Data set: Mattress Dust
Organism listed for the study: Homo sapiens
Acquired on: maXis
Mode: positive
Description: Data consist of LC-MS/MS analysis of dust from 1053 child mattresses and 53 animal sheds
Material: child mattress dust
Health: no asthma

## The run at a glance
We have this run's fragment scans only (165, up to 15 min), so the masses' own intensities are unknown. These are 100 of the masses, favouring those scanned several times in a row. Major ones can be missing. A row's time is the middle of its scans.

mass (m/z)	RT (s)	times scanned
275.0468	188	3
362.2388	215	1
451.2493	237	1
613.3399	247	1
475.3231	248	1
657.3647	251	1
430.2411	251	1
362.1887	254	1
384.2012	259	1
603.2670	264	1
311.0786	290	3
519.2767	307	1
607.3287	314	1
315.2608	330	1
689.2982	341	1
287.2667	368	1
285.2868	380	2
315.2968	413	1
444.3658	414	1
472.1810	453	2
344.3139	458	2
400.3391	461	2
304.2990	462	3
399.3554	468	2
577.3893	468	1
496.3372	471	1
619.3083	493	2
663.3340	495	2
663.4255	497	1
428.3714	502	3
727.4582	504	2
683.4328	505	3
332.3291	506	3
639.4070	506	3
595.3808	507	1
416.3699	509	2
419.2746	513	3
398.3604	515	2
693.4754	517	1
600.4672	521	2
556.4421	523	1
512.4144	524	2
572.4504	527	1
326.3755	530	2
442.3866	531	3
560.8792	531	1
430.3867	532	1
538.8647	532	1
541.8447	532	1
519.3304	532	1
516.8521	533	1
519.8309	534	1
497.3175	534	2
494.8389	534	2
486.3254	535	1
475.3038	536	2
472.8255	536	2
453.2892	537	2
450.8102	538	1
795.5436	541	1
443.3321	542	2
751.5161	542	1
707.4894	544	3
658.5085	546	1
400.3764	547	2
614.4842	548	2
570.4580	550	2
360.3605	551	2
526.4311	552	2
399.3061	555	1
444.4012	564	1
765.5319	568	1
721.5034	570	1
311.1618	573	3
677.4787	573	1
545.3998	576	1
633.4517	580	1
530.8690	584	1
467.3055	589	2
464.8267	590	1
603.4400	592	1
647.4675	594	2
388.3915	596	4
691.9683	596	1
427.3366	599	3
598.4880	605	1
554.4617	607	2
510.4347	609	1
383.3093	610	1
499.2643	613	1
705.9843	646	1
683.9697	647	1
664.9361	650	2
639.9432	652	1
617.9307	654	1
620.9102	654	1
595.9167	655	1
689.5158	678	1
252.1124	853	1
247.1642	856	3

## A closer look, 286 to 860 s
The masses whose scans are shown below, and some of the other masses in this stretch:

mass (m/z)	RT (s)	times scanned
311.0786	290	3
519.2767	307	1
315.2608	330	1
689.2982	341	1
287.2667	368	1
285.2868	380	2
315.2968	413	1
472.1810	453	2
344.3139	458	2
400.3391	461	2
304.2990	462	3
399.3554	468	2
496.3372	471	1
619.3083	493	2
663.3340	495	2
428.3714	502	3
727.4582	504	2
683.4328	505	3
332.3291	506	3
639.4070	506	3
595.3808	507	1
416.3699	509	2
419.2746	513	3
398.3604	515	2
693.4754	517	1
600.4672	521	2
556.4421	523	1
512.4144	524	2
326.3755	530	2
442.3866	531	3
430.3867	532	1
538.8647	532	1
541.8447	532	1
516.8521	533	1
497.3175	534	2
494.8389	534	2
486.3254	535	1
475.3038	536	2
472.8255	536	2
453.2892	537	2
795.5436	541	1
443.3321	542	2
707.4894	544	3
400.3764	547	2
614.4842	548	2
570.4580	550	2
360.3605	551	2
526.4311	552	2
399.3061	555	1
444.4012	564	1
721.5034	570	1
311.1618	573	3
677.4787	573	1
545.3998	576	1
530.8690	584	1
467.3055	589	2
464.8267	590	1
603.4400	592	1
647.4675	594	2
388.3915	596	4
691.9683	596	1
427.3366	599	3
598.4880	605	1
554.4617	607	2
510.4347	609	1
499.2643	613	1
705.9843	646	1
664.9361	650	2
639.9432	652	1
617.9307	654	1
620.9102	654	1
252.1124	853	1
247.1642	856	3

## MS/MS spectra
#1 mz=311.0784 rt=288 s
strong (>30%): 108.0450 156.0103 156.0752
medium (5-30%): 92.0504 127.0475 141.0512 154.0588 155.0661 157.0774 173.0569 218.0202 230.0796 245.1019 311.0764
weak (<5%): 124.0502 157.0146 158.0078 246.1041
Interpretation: Likely Sulfadimethoxine, COc1cc(NS(=O)(=O)c2ccc(N)cc2)nc(OC)n1 (C12H14N4O4S, [M+H]+). A better scan would help confirm this. Confidence 0.74.
Annotated peaks:
- 92.0504 C6H6N+
- 108.0450 C6H6NO+
- 156.0103 C6H6NO2S+
- 156.0752 C6H10N3O2+
- 173.0569 C6H9N2O4+
- 245.1019 C12H13N4O2+ (loss of H2O2S)
Candidates for C12H14N4O4S [M+H]+, with the chance of each:
- Sulfadimethoxine, COc1cc(NS(=O)(=O)c2ccc(N)cc2)nc(OC)n1: 74%
- sulphamoprine, COc1cc(OC)nc(NS(=O)(=O)c2ccc(N)cc2)n1: 8%
- Sulfadoxine, COc1ncnc(NS(=O)(=O)c2ccc(N)cc2)c1OC: 5%
- something else: 13%

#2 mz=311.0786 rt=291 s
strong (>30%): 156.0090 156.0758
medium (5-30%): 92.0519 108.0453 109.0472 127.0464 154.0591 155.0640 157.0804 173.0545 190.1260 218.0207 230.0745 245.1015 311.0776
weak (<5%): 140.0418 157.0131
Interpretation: Likely Sulfadimethoxine, COc1cc(NS(=O)(=O)c2ccc(N)cc2)nc(OC)n1 (C12H14N4O4S, [M+H]+). A better scan would help confirm this. Confidence 0.73.
Annotated peaks:
- 92.0519 C3H10NS+
- 108.0453 C6H6NO+
- 155.0640 C7H11N2S+
- 156.0758 C6H10N3O2+
- 173.0545 C6H9N2O4+
- 245.1015 C12H13N4O2+ (loss of H2O2S)
- 311.0776 C12H15N4O4S+ precursor
Candidates for C12H14N4O4S [M+H]+, with the chance of each:
- Sulfadimethoxine, COc1cc(NS(=O)(=O)c2ccc(N)cc2)nc(OC)n1: 73%
- sulphamoprine, COc1cc(OC)nc(NS(=O)(=O)c2ccc(N)cc2)n1: 8%
- Sulfadoxine, COc1ncnc(NS(=O)(=O)c2ccc(N)cc2)c1OC: 5%
- something else: 14%

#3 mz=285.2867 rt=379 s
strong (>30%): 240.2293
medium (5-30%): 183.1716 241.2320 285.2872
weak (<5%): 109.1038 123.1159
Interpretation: Tentatively N-[3-(Dimethylamino)propyl]dodecanamide, CCCCCCCCCCCC(=O)NCCCN(C)C or a related isomer (C17H36N2O, [M+H]+). Confidence 0.67.
Annotated peaks:
- 240.2293 C15H30NO+ (loss of C2H7N)
- 285.2872 C17H37N2O+ precursor

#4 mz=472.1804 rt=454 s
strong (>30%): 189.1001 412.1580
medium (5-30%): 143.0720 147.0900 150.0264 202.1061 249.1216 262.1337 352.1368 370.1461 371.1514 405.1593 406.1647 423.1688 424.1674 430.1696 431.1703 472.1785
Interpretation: Losses from the precursor: C2H2O to 430.1696, C2H4O2 to 412.1580.

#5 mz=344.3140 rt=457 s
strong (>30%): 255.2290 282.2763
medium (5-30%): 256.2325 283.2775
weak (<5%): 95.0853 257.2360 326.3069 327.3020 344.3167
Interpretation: Tentative composition C20H42NO3+. Confidence 0.74.
Annotated peaks:
- 255.2290 C16H31O2+ (loss of C4H11NO)
- 282.2763 C18H36NO+ (loss of C2H6O2)
- 344.3167 C20H42NO3+ precursor

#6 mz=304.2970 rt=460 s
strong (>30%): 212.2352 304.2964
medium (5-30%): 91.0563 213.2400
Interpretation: [M]+ of C21H38N; probably Benzododecinium, CCCCCCCCCCCC[N+](C)(C)Cc1ccccc1 or a near isomer. A better scan would help confirm this. Confidence 0.88.
Annotated peaks:
- 212.2352 C14H30N+ (loss of C7H8)
- 304.2964 C21H38N+ precursor

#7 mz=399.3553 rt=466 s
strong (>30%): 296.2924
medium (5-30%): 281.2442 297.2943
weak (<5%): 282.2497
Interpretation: [M+H]+ of C23H46N2O3; probably pendecamaine, CCCCCCCCCCCCCCCC(=O)NCCC[N+](C)(C)CC(=O)[O-] or a near isomer. Confidence 0.80.
Annotated peaks:
- 281.2442 C18H33O2+
- 296.2924 C19H38NO+

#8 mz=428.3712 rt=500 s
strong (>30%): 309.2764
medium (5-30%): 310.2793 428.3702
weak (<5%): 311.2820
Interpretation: Tentatively CCCCCCCCC=CCCCCCCCC(=O)OCC[N+](C)(CCO)CCO or a related isomer (C25H50NO4, [M]+). Confidence 0.59.
Annotated peaks:
- 309.2764 C20H37O2+
- 428.3702 C25H50NO4+ precursor

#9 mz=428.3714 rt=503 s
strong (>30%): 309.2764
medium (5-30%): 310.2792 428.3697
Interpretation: Tentatively CCCCCCCCC=CCCCCCCCC(=O)OCC[N+](C)(CCO)CCO or a related isomer (C25H50NO4, [M]+). Confidence 0.59.
Annotated peaks:
- 309.2764 C20H37O2+
- 428.3697 C25H50NO4+ precursor

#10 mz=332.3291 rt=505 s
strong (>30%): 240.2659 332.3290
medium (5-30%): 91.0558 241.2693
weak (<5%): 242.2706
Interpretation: Tentatively dodecyl-[(4-ethylphenyl)methyl]-dimethylazanium, CCCCCCCCCCCC[N+](C)(C)Cc1ccc(CC)cc1 or a related isomer (C23H42N, [M]+). A better scan would help confirm this. Confidence 0.53.
Annotated peaks:
- 91.0558 C7H7+
- 240.2659 C16H34N+ (loss of C7H8)
- 332.3290 C23H42N+ precursor

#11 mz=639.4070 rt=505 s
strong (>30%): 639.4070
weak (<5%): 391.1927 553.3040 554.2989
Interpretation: Tentatively Nonoxynol-9, CCCCCCCCCc1ccc(OCCOCCOCCOCCOCCOCCOCCOCCOCCO)cc1 (C33H60O10, [M+Na]+). A better scan would help confirm this. Confidence 0.55.
Annotated peaks:
- 553.3040 C27H46NaO10+ (loss of C6H14)
- 639.4070 C33H60NaO10+ precursor
Candidates for C33H60O10 [M+Na]+, with the chance of each:
- Nonoxynol-9, CCCCCCCCCc1ccc(OCCOCCOCCOCCOCCOCCOCCOCCOCCO)cc1: 55%
- CCCCCCCCCc1ccccc1OCCOCCOCCOCCOCCOCCOCCOCCOCCO: 3%
- something else: 42%

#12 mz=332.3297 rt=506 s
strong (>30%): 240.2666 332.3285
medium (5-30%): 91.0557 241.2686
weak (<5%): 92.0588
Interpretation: Tentatively dodecyl-[(4-ethylphenyl)methyl]-dimethylazanium, CCCCCCCCCCCC[N+](C)(C)Cc1ccc(CC)cc1 or a related isomer (C23H42N, [M]+). A better scan would help confirm this. Confidence 0.54.
Annotated peaks:
- 91.0557 C7H7+
- 240.2666 C16H34N+ (loss of C7H8)
- 332.3285 C23H42N+ precursor

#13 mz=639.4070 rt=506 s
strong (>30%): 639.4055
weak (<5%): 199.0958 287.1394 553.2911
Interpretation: Tentative composition C35H59O10+. A better scan would help confirm this.

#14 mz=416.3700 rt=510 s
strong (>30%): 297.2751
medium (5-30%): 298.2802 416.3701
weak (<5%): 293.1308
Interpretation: Ion formula C24H50NO4+; adduct and structure open. A better scan would help confirm this. Confidence 0.97.
Annotated peaks:
- 297.2751 C19H37O2+
- 416.3701 C24H50NO4+ precursor

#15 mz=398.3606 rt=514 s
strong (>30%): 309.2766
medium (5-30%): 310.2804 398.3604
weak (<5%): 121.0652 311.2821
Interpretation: Tentatively CCCCCCCCC=CCCCCCCCC(=O)OCC[N+](C)(C)CCO or a related isomer (C24H48NO3, [M]+). Confidence 0.58. Likely class: Fatty Acyls.
Annotated peaks:
- 309.2766 C20H37O2+ (loss of C4H11NO)
- 398.3604 C24H48NO3+ precursor

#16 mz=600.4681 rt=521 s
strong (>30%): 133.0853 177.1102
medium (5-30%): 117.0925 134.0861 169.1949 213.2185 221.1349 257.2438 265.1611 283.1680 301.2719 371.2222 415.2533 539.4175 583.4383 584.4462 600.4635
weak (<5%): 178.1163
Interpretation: Tentatively Polidocanol, CCCCCCCCCCCCOCCOCCOCCOCCOCCOCCOCCOCCOCCO or a related isomer (C30H62O10, [M+NH4]+). Confidence 0.58. Likely class: Organooxygen compounds.
Annotated peaks:
- 117.0925 C6H13O2+
- 133.0853 C6H13O3+
- 169.1949 C12H25+
- 221.1349 C17H17+
- 265.1611 C19H21O+
- 283.1680 C19H23O2+
- 301.2719 C18H37O3+
- 415.2533 C18H39O10+
- 539.4175 C28H59O9+ (loss of C2H7NO)
- 583.4383 C30H63O10+ (loss of NH3)
- 600.4635 C30H66NO10+ precursor

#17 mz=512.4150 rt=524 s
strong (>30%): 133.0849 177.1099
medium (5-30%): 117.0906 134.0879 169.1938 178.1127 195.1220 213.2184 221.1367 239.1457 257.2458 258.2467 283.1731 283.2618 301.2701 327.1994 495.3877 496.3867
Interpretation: Tentatively Dodecylheptaglycol, CCCCCCCCCCCCOCCOCCOCCOCCOCCOCCOCCO or a related isomer (C26H54O8, [M+NH4]+). Confidence 0.64.
Annotated peaks:
- 117.0906 C6H13O2+
- 133.0849 C6H13O3+
- 169.1938 C12H25+
- 195.1220 C8H19O5+
- 221.1367 C10H21O5+
- 257.2458 C16H33O2+
- 283.1731 C12H27O7+
- 327.1994 C14H31O8+
- 495.3877 C26H55O8+ (loss of NH3)
- 496.3867 C25H54NO8+ (loss of CH4)

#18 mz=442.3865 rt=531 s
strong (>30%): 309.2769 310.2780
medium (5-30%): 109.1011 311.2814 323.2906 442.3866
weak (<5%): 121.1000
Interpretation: Tentative composition C26H52NO4+. A better scan would help confirm this. Confidence 0.86.
Annotated peaks:
- 109.1011 C8H13+
- 309.2769 C20H37O2+
- 323.2906 C21H39O2+
- 442.3866 C26H52NO4+ precursor

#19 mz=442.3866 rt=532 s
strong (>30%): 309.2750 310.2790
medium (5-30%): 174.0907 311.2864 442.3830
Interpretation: Tentative composition C26H52NO4+. A better scan would help confirm this. Confidence 0.86.
Annotated peaks:
- 309.2750 C20H37O2+

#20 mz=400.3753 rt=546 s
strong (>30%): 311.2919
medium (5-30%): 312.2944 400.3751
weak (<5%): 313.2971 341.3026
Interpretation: Tentatively 2-hydroxyethyl-dimethyl-(2-octadecanoyloxyethyl)azanium, CCCCCCCCCCCCCCCCCC(=O)OCC[N+](C)(C)CCO or a related isomer (C24H50NO3, [M]+). Confidence 0.59.
Annotated peaks:
- 311.2919 C20H39O2+ (loss of C4H11NO)
- 400.3751 C24H50NO3+ precursor

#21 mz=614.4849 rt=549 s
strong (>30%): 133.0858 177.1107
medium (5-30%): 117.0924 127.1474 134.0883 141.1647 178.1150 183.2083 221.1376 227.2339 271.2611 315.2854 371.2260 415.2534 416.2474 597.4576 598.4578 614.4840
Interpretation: Tentatively CCCCCCCCCCCCCOCCOCCOCCOCCOCCOCCOCCOCCOCCO or a related isomer (C31H64O10, [M+NH4]+). Confidence 0.50.
Annotated peaks:
- 117.0924 C6H13O2+
- 127.1474 C9H19+
- 133.0858 C6H13O3+
- 141.1647 C10H21+
- 221.1376 C10H21O5+
- 271.2611 C17H35O2+
- 315.2854 C19H39O3+
- 371.2260 C16H35O9+
- 415.2534 C18H39O10+
- 416.2474 C17H38NO10+
- 597.4576 C31H65O10+ (loss of NH3)
- 598.4578 C30H64NO10+ (loss of CH4)
- 614.4840 C31H68NO10+ precursor
Candidates for C31H64O10 [M+NH4]+, with the chance of each:
- CCCCCCCCCCCCCOCCOCCOCCOCCOCCOCCOCCOCCOCCO: 37%
- CC(C)CCCCCCCCCCOCCOCCOCCOCCOCCOCCOCCOCCOCCO: 6%
- CCCCCCCCCCC(C)COCCOCCOCCOCCOCCOCCOCCOCCOCCO: 4%
- something else: 53%

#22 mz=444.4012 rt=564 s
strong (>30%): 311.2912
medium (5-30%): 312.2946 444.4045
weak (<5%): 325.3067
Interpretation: Tentative composition C26H54NO4+. Confidence 0.68.
Annotated peaks:
- 311.2912 C20H39O2+
- 325.3067 C21H41O2+
- 444.4045 C26H54NO4+ precursor
Candidates for C26H54NO4 [M]+, with the chance of each:
- CCCCCCCCCCCCCCCCCC(=O)OCC[N+](C)(C)CCOCCO (in silico): 11%
- something else: 89%

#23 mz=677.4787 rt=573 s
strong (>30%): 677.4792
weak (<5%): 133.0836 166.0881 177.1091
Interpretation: Ion formula C34H70NaO11+; adduct and structure open. Another ion of the same compound would help confirm this.

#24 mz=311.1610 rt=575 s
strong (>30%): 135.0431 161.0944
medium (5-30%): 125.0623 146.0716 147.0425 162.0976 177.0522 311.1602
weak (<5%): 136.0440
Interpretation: Likely Avobenzone, COc1ccc(C(=O)CC(=O)c2ccc(C(C)(C)C)cc2)cc1 (C20H22O3, [M+H]+). Confidence 0.85. Likely class: Linear 1,3-diarylpropanoids.
Annotated peaks:
- 135.0431 C8H7O2+ methylenedioxybenzyl or methoxybenzoyl
- 147.0425 C9H7O2+
- 161.0944 C11H13O+
Candidates for C20H22O3 [M+H]+, with the chance of each:
- Avobenzone, COc1ccc(C(=O)CC(=O)c2ccc(C(C)(C)C)cc2)cc1: 85%
- something else: 15%

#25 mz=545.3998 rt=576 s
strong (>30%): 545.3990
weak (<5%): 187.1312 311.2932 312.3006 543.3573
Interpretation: Tentatively CCCCCCCCCCCCCCOCCOCCOCCOCCOCCOCCOCCO or a related isomer (C28H58O8, [M+Na]+). A better scan would help confirm this. Confidence 0.69.
Annotated peaks:
- 187.1312 C10H19O3+
- 311.2932 C20H39O2+
- 545.3990 C28H58NaO8+ precursor

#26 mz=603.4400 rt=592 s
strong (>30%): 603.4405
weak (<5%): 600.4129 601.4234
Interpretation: Tentative composition C31H64NaO9+. A better scan would help confirm this.

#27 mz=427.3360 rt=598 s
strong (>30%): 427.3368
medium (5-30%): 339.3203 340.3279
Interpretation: Ion formula C23H48NaO5+; adduct and structure open. Another ion of the same compound would help confirm this.

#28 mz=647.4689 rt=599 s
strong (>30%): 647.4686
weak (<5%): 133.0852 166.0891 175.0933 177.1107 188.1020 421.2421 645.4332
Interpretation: Likely formula C33H68O10 ([M+Na]+, ion C33H68NaO10+). A better scan would help confirm this. Confidence 0.71.
Annotated peaks:
- 133.0852 C6H13O3+
- 421.2421 C18H38NaO9+
- 647.4686 C33H68NaO10+ precursor
Candidates for C33H68O10 [M+Na]+, with the chance of each:
- CCCCCCCCCCCCCCCOCCOCCOCCOCCOCCOCCOCCOCCOCCO: 17%
- CCCCCCCCCCCCOCC(C)OCC(C)OCC(C)OCCOCCOCCOCCOCCOCCO: 7%
- CCCCCCCCCCCCCOCCOCCOCCOCCOCCOCCOCCOCCOCCOCC: 6%
- something else: 70%

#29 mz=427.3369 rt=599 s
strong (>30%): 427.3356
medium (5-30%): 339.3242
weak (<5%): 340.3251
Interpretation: Tentatively 2-[2-[2-(2-pentadecoxyethoxy)ethoxy]ethoxy]ethanol, CCCCCCCCCCCCCCCOCCOCCOCCOCCO or a related isomer (C23H48O5, [M+Na]+). Confidence 0.60. Likely class: Organooxygen compounds. Another ion of the same compound would help confirm this.
Annotated peaks:
- 339.3242 C22H43O2+
- 427.3356 C23H48NaO5+ precursor

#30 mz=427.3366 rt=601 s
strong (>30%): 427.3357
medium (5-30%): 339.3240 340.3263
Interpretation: Tentatively 2-[2-[2-(2-pentadecoxyethoxy)ethoxy]ethoxy]ethanol, CCCCCCCCCCCCCCCOCCOCCOCCOCCO or a related isomer (C23H48O5, [M+Na]+). Another ion of the same compound would help confirm this. Confidence 0.61.
Annotated peaks:
- 339.3240 C22H43O2+
- 427.3357 C23H48NaO5+ precursor

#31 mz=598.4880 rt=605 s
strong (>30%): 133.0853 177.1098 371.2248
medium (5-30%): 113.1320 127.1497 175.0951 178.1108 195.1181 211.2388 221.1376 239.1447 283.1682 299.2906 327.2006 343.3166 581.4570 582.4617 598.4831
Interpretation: Tentatively CCCCCCCCCCCCCCCOCCOCCOCCOCCOCCOCCOCCOCCO or a related isomer (C31H64O9, [M+NH4]+). Confidence 0.51. Likely class: Organooxygen compounds.
Annotated peaks:
- 113.1320 C8H17+
- 127.1497 C9H19+
- 175.0951 C8H15O4+
- 195.1181 C15H15+
- 239.1447 C17H19O+
- 327.2006 C14H31O8+
- 371.2248 C16H35O9+
- 581.4570 C31H65O9+ (loss of NH3)
- 582.4617 C30H64NO9+ (loss of CH4)
- 598.4831 C31H68NO9+ precursor
Candidates for C31H64O9 [M+NH4]+, with the chance of each:
- CCCCCCCCCCCCCCCOCCOCCOCCOCCOCCOCCOCCOCCO: 41%
- something else: 59%

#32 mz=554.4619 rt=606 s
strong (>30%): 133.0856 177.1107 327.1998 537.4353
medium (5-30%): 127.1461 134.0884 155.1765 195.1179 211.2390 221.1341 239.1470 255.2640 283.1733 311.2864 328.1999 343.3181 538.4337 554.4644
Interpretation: Tentatively CCCCCCCCCCCCCCCOCCOCCOCCOCCOCCOCCOCCO or a related isomer (C29H60O8, [M+NH4]+). Confidence 0.54.
Annotated peaks:
- 127.1461 C9H19+
- 195.1179 C15H15+
- 239.1470 C10H23O6+
- 283.1733 C12H27O7+
- 327.1998 C14H31O8+
- 328.1999 C13H30NO8+
- 537.4353 C29H61O8+ (loss of NH3)
- 538.4337 C28H60NO8+ (loss of CH4)
- 554.4644 C29H64NO8+ precursor

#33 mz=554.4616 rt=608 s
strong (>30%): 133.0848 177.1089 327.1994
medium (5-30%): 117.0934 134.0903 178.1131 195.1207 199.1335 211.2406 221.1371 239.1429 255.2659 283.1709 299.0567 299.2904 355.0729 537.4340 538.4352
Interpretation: Likely formula C29H60O8 ([M+NH4]+, ion C29H64NO8+). A better scan would help confirm this. Confidence 0.93.
Annotated peaks:
- 195.1207 C8H19O5+
- 199.1335 C11H19O3+
- 211.2406 C15H31+
- 255.2659 C17H35O+
- 327.1994 C14H31O8+
- 537.4340 C29H61O8+ (loss of NH3)
- 538.4352 C28H60NO8+ (loss of CH4)
Candidates for C29H60O8 [M+NH4]+, with the chance of each:
- CCCCCCCCCCCCCCCOCCOCCOCCOCCOCCOCCOCCO: 49%
- something else: 51%

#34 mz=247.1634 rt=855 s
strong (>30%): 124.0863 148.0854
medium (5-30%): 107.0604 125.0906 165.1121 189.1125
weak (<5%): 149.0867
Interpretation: Tentative composition C12H19N6+. Confidence 0.74.
Annotated peaks:
- 107.0604 C6H7N2+
- 124.0863 C6H10N3+
- 148.0854 C8H10N3+ (loss of C4H9N3)
- 165.1121 C8H13N4+ (loss of C4H6N2)
- 189.1125 C10H13N4+ (loss of C2H6N2)

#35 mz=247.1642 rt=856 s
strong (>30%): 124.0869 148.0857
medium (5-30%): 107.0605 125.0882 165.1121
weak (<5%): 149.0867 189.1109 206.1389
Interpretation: Tentative composition C12H19N6+. Confidence 0.74.
Annotated peaks:
- 107.0605 C6H7N2+
- 124.0869 C6H10N3+
- 148.0857 C8H10N3+ (loss of C4H9N3)
- 165.1121 C8H13N4+ (loss of C4H6N2)

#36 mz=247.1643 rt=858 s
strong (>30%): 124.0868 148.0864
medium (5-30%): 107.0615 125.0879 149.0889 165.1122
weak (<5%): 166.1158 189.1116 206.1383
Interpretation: Tentative composition C12H19N6+. Confidence 0.74.
Annotated peaks:
- 107.0615 C6H7N2+
- 124.0868 C6H10N3+
- 148.0864 C8H10N3+ (loss of C4H9N3)
- 165.1122 C8H13N4+ (loss of C4H6N2)

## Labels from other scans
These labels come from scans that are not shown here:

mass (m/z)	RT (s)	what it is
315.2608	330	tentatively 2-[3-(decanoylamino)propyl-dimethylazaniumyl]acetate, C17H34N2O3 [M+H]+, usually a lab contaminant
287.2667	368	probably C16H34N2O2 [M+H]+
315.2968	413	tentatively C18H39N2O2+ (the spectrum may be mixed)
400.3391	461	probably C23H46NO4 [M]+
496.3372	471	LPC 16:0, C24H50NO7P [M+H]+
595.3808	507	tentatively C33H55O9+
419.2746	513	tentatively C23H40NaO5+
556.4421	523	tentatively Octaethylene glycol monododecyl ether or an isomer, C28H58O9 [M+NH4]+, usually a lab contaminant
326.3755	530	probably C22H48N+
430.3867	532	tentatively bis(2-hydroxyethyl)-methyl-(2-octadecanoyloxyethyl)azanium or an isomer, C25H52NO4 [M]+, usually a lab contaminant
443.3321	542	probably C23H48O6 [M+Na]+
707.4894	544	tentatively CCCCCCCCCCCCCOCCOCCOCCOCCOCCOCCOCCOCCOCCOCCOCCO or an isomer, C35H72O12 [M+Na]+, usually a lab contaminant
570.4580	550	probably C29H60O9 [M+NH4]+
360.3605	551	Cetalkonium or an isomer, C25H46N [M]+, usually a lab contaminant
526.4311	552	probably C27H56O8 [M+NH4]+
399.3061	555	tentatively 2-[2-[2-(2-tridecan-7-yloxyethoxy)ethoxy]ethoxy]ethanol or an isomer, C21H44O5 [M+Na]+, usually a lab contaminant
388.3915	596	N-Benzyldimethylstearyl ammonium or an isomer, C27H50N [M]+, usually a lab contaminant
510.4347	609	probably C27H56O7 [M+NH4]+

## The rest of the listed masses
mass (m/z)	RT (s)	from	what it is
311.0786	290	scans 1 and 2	likely Sulfadimethoxine, C12H14N4O4S [M+H]+, often an added standard
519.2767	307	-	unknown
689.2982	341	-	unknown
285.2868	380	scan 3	tentatively N-[3-(Dimethylamino)propyl]dodecanamide or an isomer, C17H36N2O [M+H]+, usually a lab contaminant
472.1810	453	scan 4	unknown
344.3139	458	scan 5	tentatively C20H42NO3+
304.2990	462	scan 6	likely Benzododecinium or an isomer, C21H38N [M]+, usually a lab contaminant
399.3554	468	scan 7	likely pendecamaine or an isomer, C23H46N2O3 [M+H]+, usually a lab contaminant
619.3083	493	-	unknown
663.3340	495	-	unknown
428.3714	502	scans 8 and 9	tentatively CCCCCCCCC=CCCCCCCCC(=O)OCC[N+](C)(CCO)CCO or an isomer, C25H50NO4 [M]+, usually a lab contaminant
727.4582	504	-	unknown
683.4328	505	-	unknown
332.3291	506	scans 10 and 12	tentatively dodecyl-[(4-ethylphenyl)methyl]-dimethylazanium or an isomer, C23H42N [M]+, usually a lab contaminant
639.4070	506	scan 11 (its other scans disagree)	tentatively Nonoxynol-9, C33H60O10 [M+Na]+, usually a lab contaminant
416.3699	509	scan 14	probably C24H50NO4+
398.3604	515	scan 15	tentatively CCCCCCCCC=CCCCCCCCC(=O)OCC[N+](C)(C)CCO or an isomer, C24H48NO3 [M]+, usually a lab contaminant
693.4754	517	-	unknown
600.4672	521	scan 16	tentatively Polidocanol or an isomer, C30H62O10 [M+NH4]+, usually a lab contaminant
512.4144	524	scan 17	tentatively Dodecylheptaglycol or an isomer, C26H54O8 [M+NH4]+, usually a lab contaminant
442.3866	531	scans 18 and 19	tentatively C26H52NO4+
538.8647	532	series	likely a PEG-type polymer or detergent, one of a series 44.026 Da apart in neutral mass
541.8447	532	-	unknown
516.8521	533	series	likely a PEG-type polymer or detergent, one of a series 44.026 Da apart in neutral mass
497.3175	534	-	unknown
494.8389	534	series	likely a PEG-type polymer or detergent, one of a series 44.026 Da apart in neutral mass
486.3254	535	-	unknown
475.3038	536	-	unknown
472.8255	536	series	likely a PEG-type polymer or detergent, one of a series 44.026 Da apart in neutral mass
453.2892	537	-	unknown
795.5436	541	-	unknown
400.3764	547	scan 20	tentatively 2-hydroxyethyl-dimethyl-(2-octadecanoyloxyethyl)azanium or an isomer, C24H50NO3 [M]+, usually a lab contaminant
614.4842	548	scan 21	tentatively CCCCCCCCCCCCCOCCOCCOCCOCCOCCOCCOCCOCCOCCO or an isomer, C31H64O10 [M+NH4]+, usually a lab contaminant
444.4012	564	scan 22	tentatively C26H54NO4+
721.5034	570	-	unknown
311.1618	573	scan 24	likely Avobenzone, C20H22O3 [M+H]+
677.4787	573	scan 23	probably C34H70NaO11+
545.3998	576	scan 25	tentatively CCCCCCCCCCCCCCOCCOCCOCCOCCOCCOCCOCCO or an isomer, C28H58O8 [M+Na]+, usually a lab contaminant
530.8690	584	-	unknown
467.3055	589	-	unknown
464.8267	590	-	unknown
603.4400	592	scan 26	tentatively C31H64NaO9+
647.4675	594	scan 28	probably C33H68O10 [M+Na]+
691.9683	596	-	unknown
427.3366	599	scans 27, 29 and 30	tentatively 2-[2-[2-(2-pentadecoxyethoxy)ethoxy]ethoxy]ethanol or an isomer, C23H48O5 [M+Na]+, usually a lab contaminant
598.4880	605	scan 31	tentatively CCCCCCCCCCCCCCCOCCOCCOCCOCCOCCOCCOCCOCCO or an isomer, C31H64O9 [M+NH4]+, usually a lab contaminant
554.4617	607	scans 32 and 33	tentatively CCCCCCCCCCCCCCCOCCOCCOCCOCCOCCOCCOCCO or an isomer, C29H60O8 [M+NH4]+, usually a lab contaminant
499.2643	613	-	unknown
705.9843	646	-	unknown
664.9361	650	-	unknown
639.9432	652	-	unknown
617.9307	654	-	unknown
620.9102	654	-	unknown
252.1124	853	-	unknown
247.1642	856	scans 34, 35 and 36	tentatively C12H19N6+